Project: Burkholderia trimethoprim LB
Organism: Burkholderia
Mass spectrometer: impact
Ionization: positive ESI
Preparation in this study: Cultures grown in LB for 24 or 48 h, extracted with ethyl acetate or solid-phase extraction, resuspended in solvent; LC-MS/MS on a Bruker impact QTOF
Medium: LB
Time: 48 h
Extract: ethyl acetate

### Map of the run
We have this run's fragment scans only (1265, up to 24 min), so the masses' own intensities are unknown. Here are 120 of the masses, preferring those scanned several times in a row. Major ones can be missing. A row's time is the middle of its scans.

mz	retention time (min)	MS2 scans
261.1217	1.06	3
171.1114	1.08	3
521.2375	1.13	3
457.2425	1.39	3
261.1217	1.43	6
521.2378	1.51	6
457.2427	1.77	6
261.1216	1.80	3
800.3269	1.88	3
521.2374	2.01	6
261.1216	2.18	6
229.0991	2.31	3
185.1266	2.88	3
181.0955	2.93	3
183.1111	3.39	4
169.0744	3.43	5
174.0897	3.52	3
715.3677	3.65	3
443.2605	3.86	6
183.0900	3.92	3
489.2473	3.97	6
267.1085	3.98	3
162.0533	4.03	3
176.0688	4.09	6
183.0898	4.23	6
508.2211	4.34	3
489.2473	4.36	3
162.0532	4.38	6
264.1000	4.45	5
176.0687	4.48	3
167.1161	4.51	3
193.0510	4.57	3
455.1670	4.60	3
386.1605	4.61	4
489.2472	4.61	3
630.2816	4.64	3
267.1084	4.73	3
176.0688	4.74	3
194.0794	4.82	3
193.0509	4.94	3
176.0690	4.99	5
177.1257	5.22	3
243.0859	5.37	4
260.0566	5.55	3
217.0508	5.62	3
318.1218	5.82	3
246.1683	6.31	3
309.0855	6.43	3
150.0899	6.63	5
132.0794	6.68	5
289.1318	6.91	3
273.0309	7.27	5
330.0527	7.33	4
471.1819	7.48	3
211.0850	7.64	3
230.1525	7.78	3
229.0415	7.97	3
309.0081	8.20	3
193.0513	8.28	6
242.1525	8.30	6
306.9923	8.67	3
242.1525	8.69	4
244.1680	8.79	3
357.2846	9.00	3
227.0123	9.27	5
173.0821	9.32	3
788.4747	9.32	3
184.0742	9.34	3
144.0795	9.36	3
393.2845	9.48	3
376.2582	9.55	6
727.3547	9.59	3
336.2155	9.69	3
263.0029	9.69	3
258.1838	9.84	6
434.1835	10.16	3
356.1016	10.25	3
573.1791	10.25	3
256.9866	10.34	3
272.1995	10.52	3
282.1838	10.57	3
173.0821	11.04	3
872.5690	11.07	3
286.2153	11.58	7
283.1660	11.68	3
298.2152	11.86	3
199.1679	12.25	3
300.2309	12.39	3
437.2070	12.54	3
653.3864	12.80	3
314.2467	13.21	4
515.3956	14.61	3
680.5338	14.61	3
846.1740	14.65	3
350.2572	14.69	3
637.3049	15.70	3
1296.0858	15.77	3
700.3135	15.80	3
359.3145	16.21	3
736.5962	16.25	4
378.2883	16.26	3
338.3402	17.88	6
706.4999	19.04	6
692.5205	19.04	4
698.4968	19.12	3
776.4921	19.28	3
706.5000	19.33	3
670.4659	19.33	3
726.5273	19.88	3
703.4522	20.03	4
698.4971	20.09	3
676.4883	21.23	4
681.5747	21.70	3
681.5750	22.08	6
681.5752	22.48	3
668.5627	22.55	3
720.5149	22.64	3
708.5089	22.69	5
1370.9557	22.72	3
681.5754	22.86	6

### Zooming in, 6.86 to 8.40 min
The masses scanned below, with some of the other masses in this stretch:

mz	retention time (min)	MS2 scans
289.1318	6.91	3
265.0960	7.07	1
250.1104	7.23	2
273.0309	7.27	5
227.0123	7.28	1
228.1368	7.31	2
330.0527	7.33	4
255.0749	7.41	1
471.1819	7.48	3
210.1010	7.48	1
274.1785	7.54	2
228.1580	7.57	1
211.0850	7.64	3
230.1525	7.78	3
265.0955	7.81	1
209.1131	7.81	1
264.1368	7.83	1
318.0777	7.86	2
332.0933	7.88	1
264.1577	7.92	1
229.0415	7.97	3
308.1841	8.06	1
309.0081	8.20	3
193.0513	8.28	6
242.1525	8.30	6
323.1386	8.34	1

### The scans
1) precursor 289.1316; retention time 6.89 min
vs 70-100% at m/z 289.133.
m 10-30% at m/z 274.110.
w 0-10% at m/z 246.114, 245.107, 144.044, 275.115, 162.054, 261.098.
C19H17N2O+; most likely C19H16N2O as [M+H]+. No structure assigned.
Annotated peaks:
  m/z 144.044 C9H6NO+ (C10H11N lost)
  m/z 245.107 C17H13N2+ (C2H4O lost)
  m/z 289.133 C19H17N2O+ precursor

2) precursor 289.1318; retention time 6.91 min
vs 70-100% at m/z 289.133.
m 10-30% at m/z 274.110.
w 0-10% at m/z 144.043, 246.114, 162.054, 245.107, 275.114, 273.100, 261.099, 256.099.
C19H17N2O+; most likely C19H16N2O as [M+H]+. No structure assigned.
Annotated peaks:
  m/z 144.043 C9H6NO+ (C10H11N lost)
  m/z 245.107 C17H13N2+ (C2H4O lost)
  m/z 261.099 C17H13N2O+ (C2H4 lost)
  m/z 273.100 C18H13N2O+ (CH4 lost)
  m/z 289.133 C19H17N2O+ precursor

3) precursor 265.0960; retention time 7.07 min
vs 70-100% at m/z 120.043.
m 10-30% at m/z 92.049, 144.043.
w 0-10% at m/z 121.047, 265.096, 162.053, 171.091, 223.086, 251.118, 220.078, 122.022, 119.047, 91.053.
C16H13N2O2+; most likely C16H12N2O2 as [M+H]+. No structure assigned.
Annotated peaks:
  m/z 92.049 C6H6N+ (C10H7NO2 lost)
  m/z 120.043 C7H6NO+ (C9H7NO lost)
  m/z 144.043 C9H6NO+ (C7H7NO lost)
  m/z 162.053 C9H8NO2+ (C7H5N lost)
  m/z 265.096 C16H13N2O2+ precursor

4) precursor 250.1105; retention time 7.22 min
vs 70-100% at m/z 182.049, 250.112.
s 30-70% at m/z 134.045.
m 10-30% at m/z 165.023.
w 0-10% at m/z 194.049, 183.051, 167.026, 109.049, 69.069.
C11H16N5S+; most likely C11H15N5S as [M+H]+. No structure assigned. Class: Imidazopyrimidines.
Candidates for C11H15N5S [M+H]+, with the chance of each:
  0.34 N-(3-methylbut-2-enyl)-2-methylsulfanyl-7H-purin-6-amine, CSc1nc(NCC=C(C)C)c2[nH]cnc2n1
  0.66 not listed
Annotated peaks:
  m/z 134.045 C5H4N5+ (C6H12S lost)
  m/z 165.023 C6H5N4S+ (C5H11N lost)
  m/z 182.049 C6H8N5S+ (C5H8 lost)
  m/z 194.049 C7H8N5S+ (C4H8 lost)
  m/z 250.112 C11H16N5S+ precursor

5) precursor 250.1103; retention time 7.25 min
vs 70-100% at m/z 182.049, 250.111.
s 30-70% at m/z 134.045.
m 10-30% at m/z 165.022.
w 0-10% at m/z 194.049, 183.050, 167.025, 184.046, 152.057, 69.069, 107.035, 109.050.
C11H16N5S+; most likely C11H15N5S as [M+H]+. No structure assigned. Class: Imidazopyrimidines.
Candidates for C11H15N5S [M+H]+, with the chance of each:
  0.34 N-(3-methylbut-2-enyl)-2-methylsulfanyl-7H-purin-6-amine, CSc1nc(NCC=C(C)C)c2[nH]cnc2n1
  0.66 not listed
Annotated peaks:
  m/z 134.045 C5H4N5+ (C6H12S lost)
  m/z 165.022 C6H5N4S+ (C5H11N lost)
  m/z 182.049 C6H8N5S+ (C5H8 lost)
  m/z 194.049 C7H8N5S+ (C4H8 lost)
  m/z 250.111 C11H16N5S+ precursor

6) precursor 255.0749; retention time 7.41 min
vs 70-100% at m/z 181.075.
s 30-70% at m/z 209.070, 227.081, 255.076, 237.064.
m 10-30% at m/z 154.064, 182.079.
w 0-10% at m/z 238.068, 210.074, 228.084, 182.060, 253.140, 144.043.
C14H11N2O3+; most likely C14H10N2O3 as [M+H]+. No structure assigned.
Candidates for C14H10N2O3 [M+H]+, with the chance of each:
  0.15 9H-Pyrido(3,4-b)indole-3-carboxylic acid, 1-acetyl-, CC(=O)c1nc(C(=O)O)cc2c1[nH]c1ccccc12
  0.10 O=C(O)c1cc2c([nH]c3ccccc32)c(C=CO)n1 (in silico)
  0.75 not listed
Annotated peaks:
  m/z 154.064 C11H8N+ (C3H3NO3 lost)
  m/z 181.075 C12H9N2+ (C2H2O3 lost)
  m/z 182.060 C12H8NO+ (C2H3NO2 lost)
  m/z 209.070 C13H9N2O+ (CH2O2 lost)
  m/z 227.081 C13H11N2O2+ (CO lost)
  m/z 237.064 C14H9N2O2+ (H2O lost)
  m/z 255.076 C14H11N2O3+ precursor

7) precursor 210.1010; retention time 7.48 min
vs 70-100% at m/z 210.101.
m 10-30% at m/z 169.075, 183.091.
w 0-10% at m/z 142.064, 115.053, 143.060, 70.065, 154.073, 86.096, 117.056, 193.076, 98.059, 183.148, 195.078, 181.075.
The ion is C13H12N3+.
Annotated peaks:
  m/z 115.053 C9H7+ (C4H5N3 lost)
  m/z 142.064 C10H8N+ (C3H4N2 lost)
  m/z 143.060 C9H7N2+ (C4H5N lost)
  m/z 169.075 C11H9N2+ (C2H3N lost)
  m/z 181.075 C12H9N2+ (CH3N lost)
  m/z 183.091 C12H11N2+ (HCN lost)
  m/z 193.076 C13H9N2+ (NH3 lost)
  m/z 210.101 C13H12N3+ precursor

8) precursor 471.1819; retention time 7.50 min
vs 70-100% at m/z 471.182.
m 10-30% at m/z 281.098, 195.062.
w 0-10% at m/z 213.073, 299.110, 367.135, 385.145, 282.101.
[M+Na]+ of C20H32O11, probably CC(O)CC(=O)OC(C)CC(=O)OC(C)CC(=O)OC(C)CC(=O)OC(C)CC(=O)O.
Candidates for C20H32O11 [M+Na]+, with the chance of each:
  0.78 CC(O)CC(=O)OC(C)CC(=O)OC(C)CC(=O)OC(C)CC(=O)OC(C)CC(=O)O
  0.22 not listed

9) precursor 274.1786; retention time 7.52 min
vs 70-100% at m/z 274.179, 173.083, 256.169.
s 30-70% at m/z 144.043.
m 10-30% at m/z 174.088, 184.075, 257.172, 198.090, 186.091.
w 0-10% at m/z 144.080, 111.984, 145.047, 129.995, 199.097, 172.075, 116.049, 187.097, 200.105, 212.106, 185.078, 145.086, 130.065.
C17H24NO2+; most likely C17H23NO2 as [M+H]+. No structure assigned.
Annotated peaks:
  m/z 116.049 C8H6N+ (C9H18O2 lost)
  m/z 144.043 C9H6NO+ (C8H18O lost)
  m/z 144.080 C10H10N+ (C7H14O2 lost)
  m/z 172.075 C11H10NO+ (C6H14O lost)
  m/z 186.091 C12H12NO+ (C5H12O lost)
  m/z 200.105 C13H14NO+ (C4H10O lost)
  m/z 256.169 C17H22NO+ (H2O lost)
  m/z 274.179 C17H24NO2+ precursor

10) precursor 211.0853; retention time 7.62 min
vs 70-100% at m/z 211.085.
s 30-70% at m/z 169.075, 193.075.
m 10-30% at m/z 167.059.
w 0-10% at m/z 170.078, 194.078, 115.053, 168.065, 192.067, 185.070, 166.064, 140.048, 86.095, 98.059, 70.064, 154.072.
1-acetyl beta carboline, C13H10N2O, [M+H]+, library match (level 2). SMILES CC(=O)c1nccc2c1[nH]c1ccccc12 Stereochemistry is not determined. Compound class: Harmala alkaloids.
Annotated peaks:
  m/z 166.064 C12H8N+ (CH3NO lost)
  m/z 167.059 C11H7N2+ (C2H4O lost)
  m/z 169.075 C11H9N2+ (C2H2O lost)
  m/z 185.070 C11H9N2O+ (C2H2 lost)
  m/z 193.075 C13H9N2+ (H2O lost)
  m/z 211.085 C13H11N2O+ precursor

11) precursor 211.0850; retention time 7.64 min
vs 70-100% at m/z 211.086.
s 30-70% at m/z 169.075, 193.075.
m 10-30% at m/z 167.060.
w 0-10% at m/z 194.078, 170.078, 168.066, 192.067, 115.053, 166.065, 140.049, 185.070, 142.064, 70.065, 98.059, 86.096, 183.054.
[M+H]+, C13H10N2O, CC(=O)c1nccc2c1[nH]c1ccccc12, 1-acetyl beta carboline [level 2]. (Alkaloids and derivatives > Harmala alkaloids).
Annotated peaks:
  m/z 166.065 C12H8N+ (CH3NO lost)
  m/z 167.060 C11H7N2+ (C2H4O lost)
  m/z 169.075 C11H9N2+ (C2H2O lost)
  m/z 185.070 C11H9N2O+ (C2H2 lost)
  m/z 193.075 C13H9N2+ (H2O lost)
  m/z 211.086 C13H11N2O+ precursor

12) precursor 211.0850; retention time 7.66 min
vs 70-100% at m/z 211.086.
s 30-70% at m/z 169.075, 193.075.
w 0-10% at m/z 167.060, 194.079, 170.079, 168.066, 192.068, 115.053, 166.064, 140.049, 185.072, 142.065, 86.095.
Neutral formula C13H10N2O ([M+H]+); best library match 1-acetyl beta carboline, SMILES CC(=O)c1nccc2c1[nH]c1ccccc12. Compound class: Alkaloids and derivatives > Harmala alkaloids.
Annotated peaks:
  m/z 166.064 C12H8N+ (CH3NO lost)
  m/z 167.060 C11H7N2+ (C2H4O lost)
  m/z 169.075 C11H9N2+ (C2H2O lost)
  m/z 185.072 C11H9N2O+ (C2H2 lost)
  m/z 193.075 C13H9N2+ (H2O lost)
  m/z 211.086 C13H11N2O+ precursor

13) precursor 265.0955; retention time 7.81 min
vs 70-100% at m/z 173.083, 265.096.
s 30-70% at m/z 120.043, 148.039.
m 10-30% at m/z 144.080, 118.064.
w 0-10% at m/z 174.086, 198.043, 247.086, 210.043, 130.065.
C16H13N2O2+; most likely C16H12N2O2 as [M+H]+. No structure assigned.
Candidates for C16H12N2O2 [M+H]+, with the chance of each:
  0.09 O=C1Nc2ccccc2C(=O)N2c3ccccc3CC12
  0.03 4-methyl-3-[(2S)-3-oxo-4H-1,4-benzoxazin-2-yl]benzonitrile, Cc1ccc(C#N)cc1C1Oc2ccccc2NC1=O
  0.88 not listed
Annotated peaks:
  m/z 118.064 C8H8N+ (C8H5NO2 lost)
  m/z 120.043 C7H6NO+ (C9H7NO lost)
  m/z 130.065 C9H8N+ (C7H5NO2 lost)
  m/z 144.080 C10H10N+ (C6H3NO2 lost)
  m/z 148.039 C8H6NO2+ (C8H7N lost)
  m/z 247.086 C16H11N2O+ (H2O lost)
  m/z 265.096 C16H13N2O2+ precursor

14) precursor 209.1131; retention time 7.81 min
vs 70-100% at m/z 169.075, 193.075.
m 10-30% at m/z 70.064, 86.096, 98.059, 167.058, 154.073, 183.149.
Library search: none. No formula scored well. By mass alone: 70.064 C4H8N+. Possible markers: 70.064 (proline immonium).

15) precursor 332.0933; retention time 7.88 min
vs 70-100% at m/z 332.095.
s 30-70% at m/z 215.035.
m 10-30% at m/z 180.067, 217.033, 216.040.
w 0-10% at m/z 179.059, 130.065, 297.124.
C20H15ClN3+; most likely C20H14ClN3 as [M+H]+. No structure assigned.
Candidates for C20H14ClN3 [M+H]+, with the chance of each:
  0.09 Clc1ccc2c(c1)[nH]c1c(Cc3c[nH]c4ccccc34)nccc12 (in silico)
  0.09 Clc1ccc2[nH]c3c(Cc4c[nH]c5ccccc45)nccc3c2c1 (in silico)
  0.03 5-chloro-3-[4-(1H-indol-3-yl)-1H-pyrrol-3-yl]-1H-indole, Clc1ccc2[nH]cc(-c3c[nH]cc3-c3c[nH]c4ccccc34)c2c1
  0.79 not listed
Annotated peaks:
  m/z 130.065 C9H8N+
  m/z 215.035 C12H8ClN2+ (C8H7N lost)
  m/z 332.095 C20H15ClN3+ precursor

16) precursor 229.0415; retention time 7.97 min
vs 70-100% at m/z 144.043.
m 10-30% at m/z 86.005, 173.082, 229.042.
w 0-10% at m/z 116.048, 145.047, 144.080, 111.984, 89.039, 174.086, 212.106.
C12H9N2OS+; most likely C12H8N2OS as [M+H]+. No structure assigned. Class: Indoles and derivatives.
Annotated peaks:
  m/z 86.005 C3H4NS+ (C9H5NO lost)
  m/z 116.048 C8H6N+ (C4H3NOS lost)
  m/z 144.043 C9H6NO+ (C3H3NS lost)
  m/z 229.042 C12H9N2OS+ precursor

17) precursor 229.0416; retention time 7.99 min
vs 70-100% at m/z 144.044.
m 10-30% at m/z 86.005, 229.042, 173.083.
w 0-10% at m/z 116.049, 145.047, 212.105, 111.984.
C12H9N2OS+; most likely C12H8N2OS as [M+H]+. No structure assigned. Class: Indoles and derivatives.
Annotated peaks:
  m/z 86.005 C3H4NS+ (C9H5NO lost)
  m/z 116.049 C8H6N+ (C4H3NOS lost)
  m/z 144.044 C9H6NO+ (C3H3NS lost)
  m/z 229.042 C12H9N2OS+ precursor

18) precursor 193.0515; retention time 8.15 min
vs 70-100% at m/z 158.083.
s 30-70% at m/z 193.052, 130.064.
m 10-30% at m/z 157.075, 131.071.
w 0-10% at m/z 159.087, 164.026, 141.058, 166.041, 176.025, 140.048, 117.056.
C10H10ClN2+; most likely C10H9ClN2 as [M+H]+. No structure assigned.
Annotated peaks:
  m/z 130.064 C9H8N+ (CH2ClN lost)
  m/z 157.075 C10H9N2+ (HCl lost)
  m/z 164.026 C9H7ClN+ (CH3N lost)
  m/z 166.041 C9H9ClN+ (HCN lost)
  m/z 176.025 C10H7ClN+ (NH3 lost)
  m/z 193.052 C10H10ClN2+ precursor

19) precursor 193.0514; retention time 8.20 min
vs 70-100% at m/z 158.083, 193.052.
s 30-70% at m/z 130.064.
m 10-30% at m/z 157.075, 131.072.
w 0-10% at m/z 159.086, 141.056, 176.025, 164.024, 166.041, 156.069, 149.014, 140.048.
C10H10ClN2+; most likely C10H9ClN2 as [M+H]+. No structure assigned.
Annotated peaks:
  m/z 130.064 C9H8N+ (CH2ClN lost)
  m/z 157.075 C10H9N2+ (HCl lost)
  m/z 164.024 C9H7ClN+ (CH3N lost)
  m/z 176.025 C10H7ClN+ (NH3 lost)
  m/z 193.052 C10H10ClN2+ precursor

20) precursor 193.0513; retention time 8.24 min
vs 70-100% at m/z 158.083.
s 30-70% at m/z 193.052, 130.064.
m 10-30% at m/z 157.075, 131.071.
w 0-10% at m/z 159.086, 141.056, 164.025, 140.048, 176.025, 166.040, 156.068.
C10H10ClN2+; most likely C10H9ClN2 as [M+H]+. No structure assigned.
Annotated peaks:
  m/z 130.064 C9H8N+ (CH2ClN lost)
  m/z 157.075 C10H9N2+ (HCl lost)
  m/z 164.025 C9H7ClN+ (CH3N lost)
  m/z 176.025 C10H7ClN+ (NH3 lost)
  m/z 193.052 C10H10ClN2+ precursor

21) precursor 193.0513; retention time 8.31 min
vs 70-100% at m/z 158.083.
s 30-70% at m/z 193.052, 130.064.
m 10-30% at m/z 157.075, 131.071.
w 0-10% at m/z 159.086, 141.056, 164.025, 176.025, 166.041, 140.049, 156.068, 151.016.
C10H10ClN2+; most likely C10H9ClN2 as [M+H]+. No structure assigned.
Annotated peaks:
  m/z 130.064 C9H8N+ (CH2ClN lost)
  m/z 157.075 C10H9N2+ (HCl lost)
  m/z 164.025 C9H7ClN+ (CH3N lost)
  m/z 176.025 C10H7ClN+ (NH3 lost)
  m/z 193.052 C10H10ClN2+ precursor

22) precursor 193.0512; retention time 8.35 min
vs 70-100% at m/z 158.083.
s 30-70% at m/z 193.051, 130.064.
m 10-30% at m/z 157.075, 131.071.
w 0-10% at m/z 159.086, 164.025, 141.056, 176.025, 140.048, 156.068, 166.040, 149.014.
C10H10ClN2+; most likely C10H9ClN2 as [M+H]+. No structure assigned.
Annotated peaks:
  m/z 130.064 C9H8N+ (CH2ClN lost)
  m/z 157.075 C10H9N2+ (HCl lost)
  m/z 164.025 C9H7ClN+ (CH3N lost)
  m/z 176.025 C10H7ClN+ (NH3 lost)
  m/z 193.051 C10H10ClN2+ precursor

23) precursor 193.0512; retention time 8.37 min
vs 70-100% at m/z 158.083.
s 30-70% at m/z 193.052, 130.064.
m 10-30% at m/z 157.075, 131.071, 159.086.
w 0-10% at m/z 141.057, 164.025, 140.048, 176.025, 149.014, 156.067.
C10H10ClN2+; most likely C10H9ClN2 as [M+H]+. No structure assigned.
Annotated peaks:
  m/z 130.064 C9H8N+ (CH2ClN lost)
  m/z 149.014 C9H6Cl+ (CH4N2 lost)
  m/z 157.075 C10H9N2+ (HCl lost)
  m/z 164.025 C9H7ClN+ (CH3N lost)
  m/z 176.025 C10H7ClN+ (NH3 lost)
  m/z 193.052 C10H10ClN2+ precursor

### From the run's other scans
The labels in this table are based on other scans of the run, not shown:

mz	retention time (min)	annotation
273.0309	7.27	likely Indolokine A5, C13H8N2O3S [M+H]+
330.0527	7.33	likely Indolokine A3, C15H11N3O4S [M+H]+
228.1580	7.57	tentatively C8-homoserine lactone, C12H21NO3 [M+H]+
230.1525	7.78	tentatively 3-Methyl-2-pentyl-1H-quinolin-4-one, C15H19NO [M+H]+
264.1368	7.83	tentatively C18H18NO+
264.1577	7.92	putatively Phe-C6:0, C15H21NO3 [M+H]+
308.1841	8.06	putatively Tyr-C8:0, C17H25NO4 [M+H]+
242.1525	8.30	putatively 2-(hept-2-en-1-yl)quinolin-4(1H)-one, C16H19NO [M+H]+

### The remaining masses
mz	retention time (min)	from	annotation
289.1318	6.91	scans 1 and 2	probably C19H16N2O [M+H]+
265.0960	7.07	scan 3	probably C16H12N2O2 [M+H]+
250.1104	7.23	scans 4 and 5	probably C11H15N5S [M+H]+
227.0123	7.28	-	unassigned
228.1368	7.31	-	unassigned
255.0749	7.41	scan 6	probably C14H10N2O3 [M+H]+
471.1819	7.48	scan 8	likely CC(O)CC(=O)OC(C)CC(=O)OC(C)CC(=O)OC(C)CC(=O)OC(C)CC(=O)O, C20H32O11 [M+Na]+
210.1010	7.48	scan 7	C13H12N3+
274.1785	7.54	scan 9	probably C17H23NO2 [M+H]+
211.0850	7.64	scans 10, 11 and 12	putatively 1-acetyl beta carboline, C13H10N2O [M+H]+
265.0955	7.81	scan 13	probably C16H12N2O2 [M+H]+
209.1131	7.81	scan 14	unassigned
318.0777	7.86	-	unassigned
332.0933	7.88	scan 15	probably C20H14ClN3 [M+H]+
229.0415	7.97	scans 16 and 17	probably C12H8N2OS [M+H]+
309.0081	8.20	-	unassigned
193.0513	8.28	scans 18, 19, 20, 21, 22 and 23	probably C10H9ClN2 [M+H]+
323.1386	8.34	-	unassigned